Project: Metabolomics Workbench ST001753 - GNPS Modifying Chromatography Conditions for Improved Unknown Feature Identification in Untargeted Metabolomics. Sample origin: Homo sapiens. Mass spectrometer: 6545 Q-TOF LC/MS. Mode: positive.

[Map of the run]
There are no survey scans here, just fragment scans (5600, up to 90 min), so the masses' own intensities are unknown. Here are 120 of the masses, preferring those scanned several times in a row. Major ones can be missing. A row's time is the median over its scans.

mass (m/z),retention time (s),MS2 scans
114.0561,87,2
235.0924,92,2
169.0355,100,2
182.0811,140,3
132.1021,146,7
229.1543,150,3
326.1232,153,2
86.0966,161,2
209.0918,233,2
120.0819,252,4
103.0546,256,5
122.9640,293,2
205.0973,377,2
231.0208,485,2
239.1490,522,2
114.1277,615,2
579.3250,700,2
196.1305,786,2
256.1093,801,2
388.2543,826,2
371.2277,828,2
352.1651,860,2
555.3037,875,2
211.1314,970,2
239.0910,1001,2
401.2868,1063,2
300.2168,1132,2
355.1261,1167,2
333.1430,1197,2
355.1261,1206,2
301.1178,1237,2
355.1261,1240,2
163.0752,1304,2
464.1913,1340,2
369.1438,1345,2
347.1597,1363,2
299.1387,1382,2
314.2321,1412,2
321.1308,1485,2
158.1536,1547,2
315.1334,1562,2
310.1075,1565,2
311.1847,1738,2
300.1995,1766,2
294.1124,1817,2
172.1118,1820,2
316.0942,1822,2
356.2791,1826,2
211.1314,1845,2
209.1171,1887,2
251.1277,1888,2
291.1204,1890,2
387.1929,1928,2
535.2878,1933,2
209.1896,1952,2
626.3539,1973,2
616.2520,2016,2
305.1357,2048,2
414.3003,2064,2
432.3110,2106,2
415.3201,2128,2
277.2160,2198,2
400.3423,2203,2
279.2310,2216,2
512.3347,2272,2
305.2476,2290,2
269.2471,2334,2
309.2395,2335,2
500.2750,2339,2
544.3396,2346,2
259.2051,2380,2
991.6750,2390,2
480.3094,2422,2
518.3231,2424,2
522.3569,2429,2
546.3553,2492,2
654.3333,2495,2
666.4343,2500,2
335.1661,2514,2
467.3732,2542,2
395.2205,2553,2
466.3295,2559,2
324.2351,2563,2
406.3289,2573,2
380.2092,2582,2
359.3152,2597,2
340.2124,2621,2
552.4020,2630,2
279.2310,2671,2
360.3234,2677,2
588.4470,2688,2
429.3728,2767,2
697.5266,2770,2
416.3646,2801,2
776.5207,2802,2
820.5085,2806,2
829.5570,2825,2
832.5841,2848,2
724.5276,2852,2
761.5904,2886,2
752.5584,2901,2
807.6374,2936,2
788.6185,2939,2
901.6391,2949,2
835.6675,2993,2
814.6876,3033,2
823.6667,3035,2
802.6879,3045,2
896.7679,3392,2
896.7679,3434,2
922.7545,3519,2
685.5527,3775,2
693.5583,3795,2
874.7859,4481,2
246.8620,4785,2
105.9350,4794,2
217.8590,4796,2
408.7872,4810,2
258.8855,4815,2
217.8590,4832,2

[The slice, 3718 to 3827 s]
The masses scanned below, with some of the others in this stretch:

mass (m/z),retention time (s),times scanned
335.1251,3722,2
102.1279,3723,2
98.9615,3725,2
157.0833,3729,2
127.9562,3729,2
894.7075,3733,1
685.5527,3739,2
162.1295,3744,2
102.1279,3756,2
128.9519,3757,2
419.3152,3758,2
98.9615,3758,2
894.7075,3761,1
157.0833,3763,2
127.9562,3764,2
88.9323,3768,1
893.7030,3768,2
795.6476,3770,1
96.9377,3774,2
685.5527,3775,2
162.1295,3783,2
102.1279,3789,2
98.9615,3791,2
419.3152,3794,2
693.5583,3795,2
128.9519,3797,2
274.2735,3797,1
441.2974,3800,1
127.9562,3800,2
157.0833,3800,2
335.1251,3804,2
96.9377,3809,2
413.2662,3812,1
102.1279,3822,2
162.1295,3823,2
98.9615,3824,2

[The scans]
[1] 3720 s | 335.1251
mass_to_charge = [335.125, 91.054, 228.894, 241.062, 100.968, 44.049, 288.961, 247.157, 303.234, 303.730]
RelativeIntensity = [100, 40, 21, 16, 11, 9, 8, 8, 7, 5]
Tentative composition C19H20NaO4+.

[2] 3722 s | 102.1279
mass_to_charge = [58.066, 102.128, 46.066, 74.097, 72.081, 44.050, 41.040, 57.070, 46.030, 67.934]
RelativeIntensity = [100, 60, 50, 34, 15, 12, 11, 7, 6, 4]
Tentatively Triethylamine, CCN(CC)CC or a related isomer (C6H15N, [M+H]+). Confidence 0.50.
Possible structures for C6H15N [M+H]+ (probability): Triethylamine, CCN(CC)CC: 47%; not listed: 53%
Peak formulas, by exact mass: m/z 41.040 C3H5+; m/z 44.050 C2H6N+ (C4H10 lost); m/z 46.066 C2H8N+ (C4H8 lost); m/z 57.070 C4H9+ (C2H7N lost); m/z 58.066 C3H8N+ (C3H8 lost); m/z 72.081 C4H10N+ (C2H6 lost); m/z 74.097 C4H12N+ (C2H4 lost); m/z 102.128 C6H16N+ (precursor)

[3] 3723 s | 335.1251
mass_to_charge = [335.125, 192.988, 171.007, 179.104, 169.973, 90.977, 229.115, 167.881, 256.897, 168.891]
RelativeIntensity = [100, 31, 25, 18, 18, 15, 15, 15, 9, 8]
Tentatively Benzyl butyl phthalate, CCCCOC(=O)c1ccccc1C(=O)OCc1ccccc1 or a related isomer (C19H20O4, [M+Na]+).

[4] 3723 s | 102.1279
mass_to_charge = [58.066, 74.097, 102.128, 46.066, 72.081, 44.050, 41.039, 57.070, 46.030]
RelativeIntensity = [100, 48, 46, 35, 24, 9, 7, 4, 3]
Tentatively Triethylamine, CCN(CC)CC or a related isomer (C6H15N, [M+H]+). Confidence 0.50.
Possible structures for C6H15N [M+H]+ (probability): Triethylamine, CCN(CC)CC: 48%; not listed: 52%
Peak formulas, by exact mass: m/z 41.039 C3H5+; m/z 44.050 C2H6N+ (C4H10 lost); m/z 46.066 C2H8N+ (C4H8 lost); m/z 57.070 C4H9+ (C2H7N lost); m/z 58.066 C3H8N+ (C3H8 lost); m/z 72.081 C4H10N+ (C2H6 lost); m/z 74.097 C4H12N+ (C2H4 lost); m/z 102.128 C6H16N+ (precursor)

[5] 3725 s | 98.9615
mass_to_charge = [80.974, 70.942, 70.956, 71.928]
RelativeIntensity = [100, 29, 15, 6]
Reads as inorganic or metal-containing ion. Confidence 0.80.

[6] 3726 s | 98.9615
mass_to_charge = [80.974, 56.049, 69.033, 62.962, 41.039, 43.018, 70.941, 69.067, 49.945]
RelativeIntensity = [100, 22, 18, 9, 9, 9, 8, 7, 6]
Reads as inorganic or metal-containing ion. A better scan would help confirm this. Confidence 0.78.

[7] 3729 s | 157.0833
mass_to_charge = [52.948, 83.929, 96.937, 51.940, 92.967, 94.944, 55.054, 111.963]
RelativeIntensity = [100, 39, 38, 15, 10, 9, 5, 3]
Reads as inorganic or metal-containing ion. Confidence 0.80.

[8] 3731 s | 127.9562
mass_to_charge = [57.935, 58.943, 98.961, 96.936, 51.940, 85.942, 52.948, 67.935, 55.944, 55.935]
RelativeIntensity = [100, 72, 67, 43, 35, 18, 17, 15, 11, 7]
Reads as inorganic or metal-containing ion. Confidence 0.80.

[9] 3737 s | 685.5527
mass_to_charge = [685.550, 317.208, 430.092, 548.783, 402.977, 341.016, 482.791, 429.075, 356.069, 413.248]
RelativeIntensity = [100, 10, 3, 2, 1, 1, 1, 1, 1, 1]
Tentative composition C45H74NaO3+. A better scan would help confirm this.

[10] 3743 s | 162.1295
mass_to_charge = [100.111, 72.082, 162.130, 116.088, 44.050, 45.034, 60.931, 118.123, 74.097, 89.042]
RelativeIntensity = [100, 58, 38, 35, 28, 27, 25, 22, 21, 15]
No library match. Formula: undetermined. Mass differences fit C2H6O to 116.088. Low-mass fragments fit 100.111 C6H14N+, 44.050 C2H6N+.

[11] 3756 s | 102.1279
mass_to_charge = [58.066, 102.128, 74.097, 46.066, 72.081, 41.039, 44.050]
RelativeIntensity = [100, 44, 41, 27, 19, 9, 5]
Tentatively Triethylamine, CCN(CC)CC or a related isomer (C6H15N, [M+H]+). Confidence 0.50.
Possible structures for C6H15N [M+H]+ (probability): Triethylamine, CCN(CC)CC: 48%; not listed: 52%
Peak formulas, by exact mass: m/z 41.039 C3H5+; m/z 44.050 C2H6N+ (C4H10 lost); m/z 46.066 C2H8N+ (C4H8 lost); m/z 58.066 C3H8N+ (C3H8 lost); m/z 72.081 C4H10N+ (C2H6 lost); m/z 74.097 C4H12N+ (C2H4 lost); m/z 102.128 C6H16N+ (precursor)

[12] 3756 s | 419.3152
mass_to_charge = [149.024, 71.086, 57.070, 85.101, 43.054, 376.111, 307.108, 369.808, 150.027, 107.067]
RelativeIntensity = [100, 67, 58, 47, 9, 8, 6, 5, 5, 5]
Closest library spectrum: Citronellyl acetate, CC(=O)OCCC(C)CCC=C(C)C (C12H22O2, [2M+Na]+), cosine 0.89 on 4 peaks; too weak to name it. Tentative formulas, best first: C26H43O4+ 0.76. The first would be C26H42O4 as [M+H]+. Assuming C26H43O4+: fragments: 149.024 C8H5O3+, 85.101 C6H13+, 71.086 C5H11+, 57.070 C4H9+, 43.054 C3H7+.

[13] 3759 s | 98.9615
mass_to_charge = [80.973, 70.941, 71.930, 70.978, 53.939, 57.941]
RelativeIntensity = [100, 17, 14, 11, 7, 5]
Reads as inorganic or metal-containing ion. Confidence 0.80.

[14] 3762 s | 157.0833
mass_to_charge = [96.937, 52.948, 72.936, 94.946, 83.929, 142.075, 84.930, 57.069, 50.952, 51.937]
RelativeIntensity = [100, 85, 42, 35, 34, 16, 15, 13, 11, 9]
Reads as inorganic or metal-containing ion. Confidence 0.80.

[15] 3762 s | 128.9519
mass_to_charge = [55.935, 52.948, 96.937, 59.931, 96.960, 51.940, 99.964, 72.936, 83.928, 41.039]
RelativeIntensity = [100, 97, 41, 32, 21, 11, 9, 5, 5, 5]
Reads as inorganic or metal-containing ion. Confidence 0.80.

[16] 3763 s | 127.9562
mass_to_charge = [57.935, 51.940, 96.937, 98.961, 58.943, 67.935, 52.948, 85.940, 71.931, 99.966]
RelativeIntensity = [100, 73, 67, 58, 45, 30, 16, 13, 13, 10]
Reads as inorganic or metal-containing ion. Confidence 0.80.

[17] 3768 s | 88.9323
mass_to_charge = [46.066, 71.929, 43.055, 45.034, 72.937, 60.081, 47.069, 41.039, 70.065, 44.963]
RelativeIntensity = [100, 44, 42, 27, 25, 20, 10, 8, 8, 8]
Likely iron adduct ion: FeHO2+. Confidence 0.97.

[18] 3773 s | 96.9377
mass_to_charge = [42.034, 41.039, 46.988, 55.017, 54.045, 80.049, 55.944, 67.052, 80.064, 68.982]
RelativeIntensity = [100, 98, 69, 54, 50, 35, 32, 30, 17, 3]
Reads as inorganic or metal-containing ion. A better scan would help confirm this. Confidence 0.77.

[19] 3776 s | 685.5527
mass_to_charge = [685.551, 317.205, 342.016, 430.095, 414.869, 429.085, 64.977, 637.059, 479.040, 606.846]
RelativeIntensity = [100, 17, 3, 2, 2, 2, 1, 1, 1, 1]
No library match. Tentative formulas, best first: C40H78O6P+ 0.14.

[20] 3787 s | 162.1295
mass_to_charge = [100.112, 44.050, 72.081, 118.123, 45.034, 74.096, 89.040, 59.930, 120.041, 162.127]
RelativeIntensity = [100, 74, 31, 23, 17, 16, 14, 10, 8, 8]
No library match. Formula: undetermined. Low-mass fragments fit 100.112 C6H14N+, 74.096 C4H12N+, 72.081 C4H10N+, 44.050 C2H6N+.

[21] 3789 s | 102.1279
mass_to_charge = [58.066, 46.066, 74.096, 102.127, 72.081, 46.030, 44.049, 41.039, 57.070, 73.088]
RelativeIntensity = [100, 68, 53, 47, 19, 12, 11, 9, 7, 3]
Tentatively Triethylamine, CCN(CC)CC or a related isomer (C6H15N, [M+H]+). Confidence 0.50.
Possible structures for C6H15N [M+H]+ (probability): Triethylamine, CCN(CC)CC: 47%; not listed: 53%
Peak formulas, by exact mass: m/z 41.039 C3H5+; m/z 44.049 C2H6N+ (C4H10 lost); m/z 46.066 C2H8N+ (C4H8 lost); m/z 57.070 C4H9+ (C2H7N lost); m/z 58.066 C3H8N+ (C3H8 lost); m/z 72.081 C4H10N+ (C2H6 lost); m/z 74.096 C4H12N+ (C2H4 lost); m/z 102.127 C6H16N+ (precursor)

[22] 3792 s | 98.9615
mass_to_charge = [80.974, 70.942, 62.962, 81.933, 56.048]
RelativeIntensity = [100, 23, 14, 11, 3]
Reads as inorganic or metal-containing ion. Confidence 0.80.

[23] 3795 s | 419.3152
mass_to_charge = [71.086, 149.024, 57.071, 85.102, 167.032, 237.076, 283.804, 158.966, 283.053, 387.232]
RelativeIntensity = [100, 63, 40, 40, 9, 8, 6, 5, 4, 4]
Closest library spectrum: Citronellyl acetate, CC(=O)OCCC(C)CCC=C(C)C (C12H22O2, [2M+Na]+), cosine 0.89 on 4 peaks; too weak to name it. Tentative formulas, best first: C26H43O4+ 0.80. The first would be C26H42O4 as [M+H]+. Assuming C26H43O4+: fragment formulas: 149.024 C8H5O3+, 85.102 C6H13+, 71.086 C5H11+, 57.071 C4H9+.

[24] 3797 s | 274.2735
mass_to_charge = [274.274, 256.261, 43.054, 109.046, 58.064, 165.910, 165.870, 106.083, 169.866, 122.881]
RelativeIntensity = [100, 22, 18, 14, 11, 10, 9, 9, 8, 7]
Composition C16H36NO2+; not identified further.

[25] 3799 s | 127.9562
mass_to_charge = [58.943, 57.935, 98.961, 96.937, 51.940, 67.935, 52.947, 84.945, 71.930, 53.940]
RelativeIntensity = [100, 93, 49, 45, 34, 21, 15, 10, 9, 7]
Reads as inorganic or metal-containing ion. Confidence 0.80.

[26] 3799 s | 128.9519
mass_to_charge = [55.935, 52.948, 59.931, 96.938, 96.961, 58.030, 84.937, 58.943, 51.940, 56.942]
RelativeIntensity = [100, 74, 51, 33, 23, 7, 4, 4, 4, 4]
Reads as inorganic or metal-containing ion. Confidence 0.80.

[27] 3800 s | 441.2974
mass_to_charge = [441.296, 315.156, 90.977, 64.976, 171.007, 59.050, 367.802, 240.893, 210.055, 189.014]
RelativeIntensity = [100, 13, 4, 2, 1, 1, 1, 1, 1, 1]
Tentatively Diisononyl phthalate, CC(C)CCCCCCOC(=O)c1ccccc1C(=O)OCCCCCCC(C)C or a related isomer (C26H42O4, [M+Na]+). Confidence 0.69.
Peak formulas, by exact mass: m/z 59.050 C3H7O+; m/z 189.014 C8H6NaO4+; m/z 315.156 C17H24NaO4+; m/z 441.296 C26H42NaO4+ (precursor)

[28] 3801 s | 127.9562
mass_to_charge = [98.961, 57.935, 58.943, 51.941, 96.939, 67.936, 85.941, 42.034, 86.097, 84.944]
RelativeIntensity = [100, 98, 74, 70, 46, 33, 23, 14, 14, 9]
Reads as inorganic or metal-containing ion. Confidence 0.80.

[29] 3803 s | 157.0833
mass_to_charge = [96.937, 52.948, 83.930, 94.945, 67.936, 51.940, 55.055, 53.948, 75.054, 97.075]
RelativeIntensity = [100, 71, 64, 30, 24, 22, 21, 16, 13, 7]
Reads as inorganic or metal-containing ion. Confidence 0.80.

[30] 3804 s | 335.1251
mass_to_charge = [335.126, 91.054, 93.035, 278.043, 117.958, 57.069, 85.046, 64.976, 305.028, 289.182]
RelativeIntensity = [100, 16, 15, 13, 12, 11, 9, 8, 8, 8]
Tentatively Benzyl butyl phthalate, CCCCOC(=O)c1ccccc1C(=O)OCc1ccccc1 or a related isomer (C19H20O4, [M+Na]+).

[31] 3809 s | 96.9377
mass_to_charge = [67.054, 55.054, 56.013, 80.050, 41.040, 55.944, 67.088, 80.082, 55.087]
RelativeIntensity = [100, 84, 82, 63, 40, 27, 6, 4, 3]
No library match. Formula: undetermined.

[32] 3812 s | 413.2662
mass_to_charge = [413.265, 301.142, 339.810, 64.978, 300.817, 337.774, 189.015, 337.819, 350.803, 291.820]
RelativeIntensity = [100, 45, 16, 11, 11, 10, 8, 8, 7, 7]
Tentatively Diisooctyl phthalate, CC(C)CCCCCOC(=O)c1ccccc1C(=O)OCCCCCC(C)C or a related isomer (C24H38O4, [M+Na]+).

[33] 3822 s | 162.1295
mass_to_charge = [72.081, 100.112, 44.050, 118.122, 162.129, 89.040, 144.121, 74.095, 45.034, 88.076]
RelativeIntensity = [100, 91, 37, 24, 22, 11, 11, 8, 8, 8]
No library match. Formula: undetermined. Low-mass fragments fit 100.112 C6H14N+, 74.095 C4H12N+, 44.050 C2H6N+.

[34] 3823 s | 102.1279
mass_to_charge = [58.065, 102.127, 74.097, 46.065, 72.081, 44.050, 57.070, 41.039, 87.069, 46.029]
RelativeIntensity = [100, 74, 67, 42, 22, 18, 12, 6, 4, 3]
Tentatively Triethylamine, CCN(CC)CC or a related isomer (C6H15N, [M+H]+). Confidence 0.50. Class: Organonitrogen compounds.
Possible structures for C6H15N [M+H]+ (probability): Triethylamine, CCN(CC)CC: 48%; not listed: 52%
Peak formulas, by exact mass: m/z 41.039 C3H5+; m/z 44.050 C2H6N+ (C4H10 lost); m/z 46.065 C2H8N+ (C4H8 lost); m/z 57.070 C4H9+ (C2H7N lost); m/z 58.065 C3H8N+ (C3H8 lost); m/z 72.081 C4H10N+ (C2H6 lost); m/z 74.097 C4H12N+ (C2H4 lost); m/z 102.127 C6H16N+ (precursor)

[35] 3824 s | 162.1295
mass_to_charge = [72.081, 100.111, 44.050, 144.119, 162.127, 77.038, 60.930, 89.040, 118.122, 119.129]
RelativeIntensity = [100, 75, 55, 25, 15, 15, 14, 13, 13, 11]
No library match. Formula: undetermined. Mass differences fit H2O to 144.119. Low-mass fragments fit 100.111 C6H14N+, 72.081 C4H10N+, 44.050 C2H6N+.

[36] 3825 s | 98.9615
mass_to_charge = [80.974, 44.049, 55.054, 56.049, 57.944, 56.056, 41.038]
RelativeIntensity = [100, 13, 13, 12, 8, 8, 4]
Reads as inorganic or metal-containing ion. Confidence 0.80.

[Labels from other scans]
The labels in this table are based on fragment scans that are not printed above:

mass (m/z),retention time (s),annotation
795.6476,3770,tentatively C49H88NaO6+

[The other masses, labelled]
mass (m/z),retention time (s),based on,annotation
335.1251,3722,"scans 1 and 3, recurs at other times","tentatively Benzyl butyl phthalate or an isomer, C19H20O4 [M+Na]+, usually a lab contaminant (perhaps background, or a peak's tail)"
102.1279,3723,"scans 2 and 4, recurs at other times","tentatively Triethylamine or an isomer, C6H15N [M+H]+, usually a lab contaminant (perhaps background, or a peak's tail)"
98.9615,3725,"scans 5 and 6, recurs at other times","probably an inorganic or metal-containing ion (perhaps background, or a peak's tail)"
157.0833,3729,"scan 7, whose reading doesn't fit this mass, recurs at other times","not assigned (perhaps background, or a peak's tail)"
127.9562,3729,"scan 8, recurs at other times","probably an inorganic or metal-containing ion (perhaps background, or a peak's tail)"
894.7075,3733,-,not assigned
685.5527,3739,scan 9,tentatively C45H74NaO3+
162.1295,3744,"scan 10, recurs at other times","not assigned (perhaps background, or a peak's tail)"
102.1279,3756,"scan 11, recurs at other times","tentatively Triethylamine or an isomer, C6H15N [M+H]+, usually a lab contaminant (perhaps background, or a peak's tail)"
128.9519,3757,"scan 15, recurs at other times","probably an inorganic or metal-containing ion (perhaps background, or a peak's tail)"
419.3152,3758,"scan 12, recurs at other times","not assigned (perhaps background, or a peak's tail)"
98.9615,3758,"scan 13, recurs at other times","probably an inorganic or metal-containing ion (perhaps background, or a peak's tail)"
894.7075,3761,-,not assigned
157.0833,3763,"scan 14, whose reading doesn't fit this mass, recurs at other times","not assigned (perhaps background, or a peak's tail)"
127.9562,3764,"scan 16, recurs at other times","probably an inorganic or metal-containing ion (perhaps background, or a peak's tail)"
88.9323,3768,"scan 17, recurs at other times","probably an iron adduct ion (perhaps background, or a peak's tail)"
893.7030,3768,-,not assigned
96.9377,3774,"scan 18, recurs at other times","probably an inorganic or metal-containing ion (perhaps background, or a peak's tail)"
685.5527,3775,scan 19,not assigned
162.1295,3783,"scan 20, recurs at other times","not assigned (perhaps background, or a peak's tail)"
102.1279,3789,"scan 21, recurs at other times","tentatively Triethylamine or an isomer, C6H15N [M+H]+, usually a lab contaminant (perhaps background, or a peak's tail)"
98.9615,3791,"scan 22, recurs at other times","probably an inorganic or metal-containing ion (perhaps background, or a peak's tail)"
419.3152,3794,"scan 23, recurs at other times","not assigned (perhaps background, or a peak's tail)"
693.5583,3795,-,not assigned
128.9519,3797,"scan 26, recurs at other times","probably an inorganic or metal-containing ion (perhaps background, or a peak's tail)"
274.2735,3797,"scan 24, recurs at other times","probably C16H36NO2+ (perhaps background, or a peak's tail)"
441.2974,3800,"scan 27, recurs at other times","tentatively Diisononyl phthalate or an isomer, C26H42O4 [M+Na]+, usually a lab contaminant (perhaps background, or a peak's tail)"
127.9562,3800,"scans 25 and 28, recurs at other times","probably an inorganic or metal-containing ion (perhaps background, or a peak's tail)"
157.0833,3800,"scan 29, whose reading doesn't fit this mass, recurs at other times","not assigned (perhaps background, or a peak's tail)"
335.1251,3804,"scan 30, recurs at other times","tentatively Benzyl butyl phthalate or an isomer, C19H20O4 [M+Na]+, usually a lab contaminant (perhaps background, or a peak's tail)"
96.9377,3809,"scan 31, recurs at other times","not assigned (perhaps background, or a peak's tail)"
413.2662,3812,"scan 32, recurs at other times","tentatively Diisooctyl phthalate or an isomer, C24H38O4 [M+Na]+, usually a lab contaminant (perhaps background, or a peak's tail)"
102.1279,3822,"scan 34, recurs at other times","tentatively Triethylamine or an isomer, C6H15N [M+H]+, usually a lab contaminant (perhaps background, or a peak's tail)"
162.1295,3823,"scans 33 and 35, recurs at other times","not assigned (perhaps background, or a peak's tail)"
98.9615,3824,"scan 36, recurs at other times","probably an inorganic or metal-containing ion (perhaps background, or a peak's tail)"